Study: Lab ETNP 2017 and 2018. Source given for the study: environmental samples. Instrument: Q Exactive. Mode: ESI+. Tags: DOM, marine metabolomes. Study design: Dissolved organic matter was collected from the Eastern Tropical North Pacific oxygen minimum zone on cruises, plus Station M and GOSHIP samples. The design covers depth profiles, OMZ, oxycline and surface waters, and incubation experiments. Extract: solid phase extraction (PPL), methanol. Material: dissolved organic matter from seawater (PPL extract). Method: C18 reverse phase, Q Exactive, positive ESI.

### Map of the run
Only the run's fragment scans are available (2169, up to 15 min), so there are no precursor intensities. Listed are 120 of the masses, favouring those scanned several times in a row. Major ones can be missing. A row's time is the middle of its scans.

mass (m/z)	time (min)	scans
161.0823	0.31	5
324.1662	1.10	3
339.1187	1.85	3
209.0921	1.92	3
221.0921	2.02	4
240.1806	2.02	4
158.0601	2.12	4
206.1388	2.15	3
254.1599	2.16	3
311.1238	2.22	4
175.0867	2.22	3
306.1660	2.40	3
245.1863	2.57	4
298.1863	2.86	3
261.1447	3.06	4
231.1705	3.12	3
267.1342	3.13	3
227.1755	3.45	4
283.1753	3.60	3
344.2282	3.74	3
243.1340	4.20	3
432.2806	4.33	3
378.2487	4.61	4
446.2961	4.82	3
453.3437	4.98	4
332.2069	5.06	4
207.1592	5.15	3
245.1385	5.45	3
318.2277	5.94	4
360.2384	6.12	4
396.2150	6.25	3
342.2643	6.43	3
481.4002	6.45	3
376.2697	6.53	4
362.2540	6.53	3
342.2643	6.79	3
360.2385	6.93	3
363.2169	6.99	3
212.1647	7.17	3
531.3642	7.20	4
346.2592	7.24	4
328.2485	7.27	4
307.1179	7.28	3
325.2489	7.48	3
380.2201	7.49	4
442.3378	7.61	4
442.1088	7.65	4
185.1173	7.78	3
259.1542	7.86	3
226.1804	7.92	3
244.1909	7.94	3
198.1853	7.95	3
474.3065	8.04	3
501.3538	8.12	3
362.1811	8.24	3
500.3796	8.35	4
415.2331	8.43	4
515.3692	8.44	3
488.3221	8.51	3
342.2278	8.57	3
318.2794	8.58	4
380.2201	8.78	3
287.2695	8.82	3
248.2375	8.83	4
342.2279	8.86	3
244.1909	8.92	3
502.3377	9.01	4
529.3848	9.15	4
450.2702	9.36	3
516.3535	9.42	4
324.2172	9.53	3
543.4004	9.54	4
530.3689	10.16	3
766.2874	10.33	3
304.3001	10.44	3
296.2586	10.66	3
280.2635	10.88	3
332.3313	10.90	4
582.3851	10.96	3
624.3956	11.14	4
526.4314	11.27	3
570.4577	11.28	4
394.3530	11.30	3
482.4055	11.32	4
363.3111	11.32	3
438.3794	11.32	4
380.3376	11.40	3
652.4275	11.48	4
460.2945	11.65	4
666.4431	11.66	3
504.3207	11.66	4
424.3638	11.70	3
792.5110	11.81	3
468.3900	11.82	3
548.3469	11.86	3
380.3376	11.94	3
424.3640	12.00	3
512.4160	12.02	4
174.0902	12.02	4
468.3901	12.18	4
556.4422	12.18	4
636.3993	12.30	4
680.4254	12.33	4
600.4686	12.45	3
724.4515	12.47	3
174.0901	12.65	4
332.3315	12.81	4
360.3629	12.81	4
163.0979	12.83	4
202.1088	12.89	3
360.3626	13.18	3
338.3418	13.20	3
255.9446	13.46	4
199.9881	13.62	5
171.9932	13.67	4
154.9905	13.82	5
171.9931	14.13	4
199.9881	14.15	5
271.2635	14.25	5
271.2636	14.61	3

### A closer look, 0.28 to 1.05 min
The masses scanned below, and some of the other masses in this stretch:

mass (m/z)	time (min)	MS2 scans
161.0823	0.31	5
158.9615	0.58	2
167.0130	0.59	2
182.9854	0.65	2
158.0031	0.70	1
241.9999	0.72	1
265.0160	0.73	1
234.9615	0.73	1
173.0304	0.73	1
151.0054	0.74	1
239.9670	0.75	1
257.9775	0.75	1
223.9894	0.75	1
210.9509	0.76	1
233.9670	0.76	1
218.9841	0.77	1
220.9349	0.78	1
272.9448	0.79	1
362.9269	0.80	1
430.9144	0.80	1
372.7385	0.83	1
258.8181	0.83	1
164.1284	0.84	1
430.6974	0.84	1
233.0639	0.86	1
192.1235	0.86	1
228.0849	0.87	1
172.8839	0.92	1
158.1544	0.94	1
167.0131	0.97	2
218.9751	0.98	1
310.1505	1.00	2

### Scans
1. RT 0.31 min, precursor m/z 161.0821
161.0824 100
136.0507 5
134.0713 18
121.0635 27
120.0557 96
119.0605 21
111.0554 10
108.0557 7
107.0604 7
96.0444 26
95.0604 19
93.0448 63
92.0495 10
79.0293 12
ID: Composition C8H9N4+; not identified further. Estimated probability 1.00.
Annotated peaks:
- 79.0293 = C4H3N2+ (C4H6N2 lost)
- 92.0495 = C6H6N+ (C2H3N3 lost)
- 93.0448 = C5H5N2+ (C3H4N2 lost)
- 95.0604 = C5H7N2+ (C3H2N2 lost)
- 107.0604 = C6H7N2+ (C2H2N2 lost)
- 108.0557 = C5H6N3+ (C3H3N lost)
- 119.0605 = C7H7N2+ (CH2N2 lost)
- 120.0557 = C6H6N3+ (C2H3N lost)
- 121.0635 = C6H7N3+•
- 134.0713 = C7H8N3+ (HCN lost)
- 161.0824 = C8H9N4+ precursor

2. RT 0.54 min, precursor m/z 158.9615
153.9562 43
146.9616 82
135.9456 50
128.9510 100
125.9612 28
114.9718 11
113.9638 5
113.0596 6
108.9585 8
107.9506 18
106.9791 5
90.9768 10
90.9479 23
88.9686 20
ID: Likely salt cluster ion. Estimated probability 0.80.

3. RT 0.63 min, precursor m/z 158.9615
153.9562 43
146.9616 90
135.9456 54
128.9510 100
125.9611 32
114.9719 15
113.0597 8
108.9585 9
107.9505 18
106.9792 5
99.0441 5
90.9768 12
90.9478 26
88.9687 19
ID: Likely salt cluster ion. Estimated probability 0.80.

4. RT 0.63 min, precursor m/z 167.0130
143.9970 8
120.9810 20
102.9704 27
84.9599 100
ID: Likely inorganic or metal-containing ion. Estimated probability 0.80.

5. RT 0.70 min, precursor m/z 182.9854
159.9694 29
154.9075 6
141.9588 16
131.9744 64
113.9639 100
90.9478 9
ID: Likely inorganic or metal-containing ion. Estimated probability 0.80.

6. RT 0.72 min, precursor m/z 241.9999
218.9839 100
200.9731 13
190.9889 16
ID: Likely inorganic or metal-containing ion. Estimated probability 0.80.

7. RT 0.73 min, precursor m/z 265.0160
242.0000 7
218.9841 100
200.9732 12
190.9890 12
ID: Likely metal adduct ion. Estimated probability 0.66.

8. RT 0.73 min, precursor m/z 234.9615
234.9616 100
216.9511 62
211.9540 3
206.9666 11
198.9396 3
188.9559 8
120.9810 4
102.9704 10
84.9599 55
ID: Likely inorganic or metal-containing ion. Estimated probability 0.80.

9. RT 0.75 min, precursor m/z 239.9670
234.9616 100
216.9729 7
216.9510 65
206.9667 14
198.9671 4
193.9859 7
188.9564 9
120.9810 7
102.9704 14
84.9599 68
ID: Likely inorganic or metal-containing ion. Estimated probability 0.80.

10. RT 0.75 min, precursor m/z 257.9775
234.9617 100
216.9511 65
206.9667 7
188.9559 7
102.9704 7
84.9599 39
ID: Likely inorganic or metal-containing ion. Estimated probability 0.80.

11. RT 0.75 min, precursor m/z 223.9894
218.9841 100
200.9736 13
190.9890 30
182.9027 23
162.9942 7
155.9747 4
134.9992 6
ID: Likely inorganic or metal-containing ion. Estimated probability 0.80.

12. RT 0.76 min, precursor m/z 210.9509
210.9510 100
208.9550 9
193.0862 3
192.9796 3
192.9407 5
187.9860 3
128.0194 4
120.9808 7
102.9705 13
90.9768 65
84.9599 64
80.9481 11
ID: Likely inorganic or metal-containing ion. Estimated probability 0.80.

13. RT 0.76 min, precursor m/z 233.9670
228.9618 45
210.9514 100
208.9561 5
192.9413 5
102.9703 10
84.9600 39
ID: Likely inorganic or metal-containing ion. Estimated probability 0.80.

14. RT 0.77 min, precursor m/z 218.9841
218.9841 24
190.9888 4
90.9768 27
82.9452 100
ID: Likely inorganic or metal-containing ion. Estimated probability 0.80.

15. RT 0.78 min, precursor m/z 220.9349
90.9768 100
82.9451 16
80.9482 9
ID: Likely inorganic or metal-containing ion. A better scan would help confirm this. Estimated probability 0.78.

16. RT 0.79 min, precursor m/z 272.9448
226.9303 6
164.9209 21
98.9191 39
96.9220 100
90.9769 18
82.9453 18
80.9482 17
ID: Likely inorganic or metal-containing ion. Estimated probability 0.80.

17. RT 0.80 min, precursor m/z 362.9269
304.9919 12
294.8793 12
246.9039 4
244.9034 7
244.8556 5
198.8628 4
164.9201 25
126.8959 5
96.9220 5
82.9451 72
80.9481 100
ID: Likely salt cluster ion. Estimated probability 0.80.

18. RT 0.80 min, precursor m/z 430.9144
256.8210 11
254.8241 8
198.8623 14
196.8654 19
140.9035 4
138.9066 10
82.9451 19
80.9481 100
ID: Likely salt cluster ion. Estimated probability 0.80.

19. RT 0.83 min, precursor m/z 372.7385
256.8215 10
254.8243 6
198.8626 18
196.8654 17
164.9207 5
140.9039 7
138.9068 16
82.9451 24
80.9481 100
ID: Likely inorganic or metal-containing ion. Estimated probability 0.80.

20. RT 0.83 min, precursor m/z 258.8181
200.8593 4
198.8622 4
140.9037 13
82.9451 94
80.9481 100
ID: Likely inorganic or metal-containing ion. Estimated probability 0.80.

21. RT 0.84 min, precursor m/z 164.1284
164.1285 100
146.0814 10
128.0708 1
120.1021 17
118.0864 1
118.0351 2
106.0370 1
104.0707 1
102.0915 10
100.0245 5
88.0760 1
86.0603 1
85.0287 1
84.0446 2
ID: Tentatively tris(2-hydroxyethyl)-methylazanium, C[N+](CCO)(CCO)CCO (C7H18NO3, [M]+). Estimated probability 0.68. Class: Organonitrogen compounds.
Annotated peaks:
- 84.0446 = C4H6NO+
- 85.0287 = C4H5O2+
- 86.0603 = C4H8NO+
- 88.0760 = C4H10NO+ (C3H8O2 lost)
- 102.0915 = C5H12NO+ (C2H6O2 lost)
- 104.0707 = C4H10NO2+ (C3H8O lost)
- 118.0864 = C5H12NO2+ (C2H6O lost)
- 120.1021 = C5H14NO2+ (C2H4O lost)
- 164.1285 = C7H18NO3+ precursor
Chance of each structure for C7H18NO3 [M]+:
- tris(2-hydroxyethyl)-methylazanium, C[N+](CCO)(CCO)CCO, p=0.68
- none of these, p=0.32

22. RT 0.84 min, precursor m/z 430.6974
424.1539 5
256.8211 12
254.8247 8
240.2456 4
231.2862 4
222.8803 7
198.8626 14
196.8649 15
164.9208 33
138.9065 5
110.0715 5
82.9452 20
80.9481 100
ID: Likely inorganic or metal-containing ion. Estimated probability 0.80.

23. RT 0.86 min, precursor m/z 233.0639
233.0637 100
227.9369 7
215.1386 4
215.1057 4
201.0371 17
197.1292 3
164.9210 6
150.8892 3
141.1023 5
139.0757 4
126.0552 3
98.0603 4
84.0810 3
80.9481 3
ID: Neutral losses: CH4O to 201.0371. Low-mass fragments fit 126.0552 C6H8NO2+, 98.0603 C5H8NO+. Formula: undetermined. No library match.

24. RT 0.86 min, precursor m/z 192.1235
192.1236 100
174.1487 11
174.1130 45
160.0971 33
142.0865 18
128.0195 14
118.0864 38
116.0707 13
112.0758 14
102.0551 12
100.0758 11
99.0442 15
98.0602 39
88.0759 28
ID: Ion C8H18NO4+, likely [M+H]+ of C8H17NO4; structure open. Estimated probability 0.94.
Annotated peaks:
- 88.0759 = C4H10NO+
- 98.0602 = C5H8NO+
- 99.0442 = C5H7O2+
- 100.0758 = C5H10NO+ (C3H8O3 lost)
- 102.0551 = C4H8NO2+ (C4H10O2 lost)
- 112.0758 = C6H10NO+
- 116.0707 = C5H10NO2+ (C3H8O2 lost)
- 118.0864 = C5H12NO2+ (C3H6O2 lost)
- 142.0865 = C7H12NO2+
- 160.0971 = C7H14NO3+ (CH4O lost)
- 174.1130 = C8H16NO3+ (H2O lost)
- 192.1236 = C8H18NO4+ precursor

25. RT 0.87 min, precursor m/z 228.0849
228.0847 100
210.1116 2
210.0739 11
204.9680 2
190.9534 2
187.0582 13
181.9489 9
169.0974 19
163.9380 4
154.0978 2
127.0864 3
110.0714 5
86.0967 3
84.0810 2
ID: Tentative composition C8H15NNaO5+. A better scan would help confirm this.

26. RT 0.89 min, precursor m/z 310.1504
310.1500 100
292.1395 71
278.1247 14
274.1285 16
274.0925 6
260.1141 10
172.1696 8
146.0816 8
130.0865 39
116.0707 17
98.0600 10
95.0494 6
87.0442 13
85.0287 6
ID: Composition C12H24NO8+; not identified further. Estimated probability 1.00.
Annotated peaks:
- 85.0287 = C4H5O2+
- 87.0442 = C4H7O2+
- 95.0494 = C6H7O+
- 98.0600 = C5H8NO+
- 116.0707 = C5H10NO2+
- 130.0865 = C6H12NO2+
- 146.0816 = C6H12NO3+
- 260.1141 = C11H18NO6+
- 274.1285 = C12H20NO6+ (2 H2O lost)
- 292.1395 = C12H22NO7+ (H2O lost)
- 310.1500 = C12H24NO8+ precursor

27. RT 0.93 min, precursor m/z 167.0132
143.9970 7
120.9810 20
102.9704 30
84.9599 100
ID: Likely inorganic or metal-containing ion. Estimated probability 0.80.

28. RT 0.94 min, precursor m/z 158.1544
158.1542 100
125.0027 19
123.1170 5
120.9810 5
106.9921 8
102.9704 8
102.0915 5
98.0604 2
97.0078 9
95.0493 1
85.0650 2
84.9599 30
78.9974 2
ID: Ion C9H20NO+, likely [M+H]+ of C9H19NO; structure open.

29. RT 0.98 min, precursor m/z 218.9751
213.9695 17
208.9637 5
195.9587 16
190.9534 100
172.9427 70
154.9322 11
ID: Likely inorganic or metal-containing ion. Estimated probability 0.80.

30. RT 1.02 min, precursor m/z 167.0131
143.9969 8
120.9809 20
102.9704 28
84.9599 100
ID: Likely inorganic or metal-containing ion. Estimated probability 0.80.

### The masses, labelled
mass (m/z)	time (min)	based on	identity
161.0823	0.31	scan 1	C8H9N4+
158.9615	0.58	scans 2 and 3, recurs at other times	probably a salt cluster ion (perhaps background, or a peak's tail)
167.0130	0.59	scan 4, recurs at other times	probably an inorganic or metal-containing ion (perhaps background, or a peak's tail)
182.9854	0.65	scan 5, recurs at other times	probably an inorganic or metal-containing ion (perhaps background, or a peak's tail)
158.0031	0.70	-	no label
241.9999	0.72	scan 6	probably an inorganic or metal-containing ion
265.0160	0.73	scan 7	probably a metal adduct ion
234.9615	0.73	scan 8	probably an inorganic or metal-containing ion
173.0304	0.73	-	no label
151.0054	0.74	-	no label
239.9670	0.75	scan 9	probably an inorganic or metal-containing ion
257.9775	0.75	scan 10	probably an inorganic or metal-containing ion
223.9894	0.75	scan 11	probably an inorganic or metal-containing ion
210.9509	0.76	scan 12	probably an inorganic or metal-containing ion
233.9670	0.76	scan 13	probably an inorganic or metal-containing ion
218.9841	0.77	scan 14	probably an inorganic or metal-containing ion
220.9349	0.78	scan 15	probably an inorganic or metal-containing ion
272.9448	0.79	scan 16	probably an inorganic or metal-containing ion
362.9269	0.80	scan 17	probably a salt cluster ion
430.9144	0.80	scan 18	probably a salt cluster ion
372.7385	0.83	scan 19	probably an inorganic or metal-containing ion
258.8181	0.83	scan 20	probably an inorganic or metal-containing ion
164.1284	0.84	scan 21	tentatively tris(2-hydroxyethyl)-methylazanium, C7H18NO3 [M]+, usually a lab contaminant
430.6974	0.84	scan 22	probably an inorganic or metal-containing ion
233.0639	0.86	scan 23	no label
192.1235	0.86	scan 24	probably C8H17NO4 [M+H]+
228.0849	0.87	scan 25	tentatively C8H15NNaO5+
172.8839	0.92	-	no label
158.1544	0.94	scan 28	probably C9H19NO [M+H]+
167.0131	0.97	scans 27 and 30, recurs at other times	probably an inorganic or metal-containing ion (perhaps background, or a peak's tail)
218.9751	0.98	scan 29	probably an inorganic or metal-containing ion
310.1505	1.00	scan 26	C12H24NO8+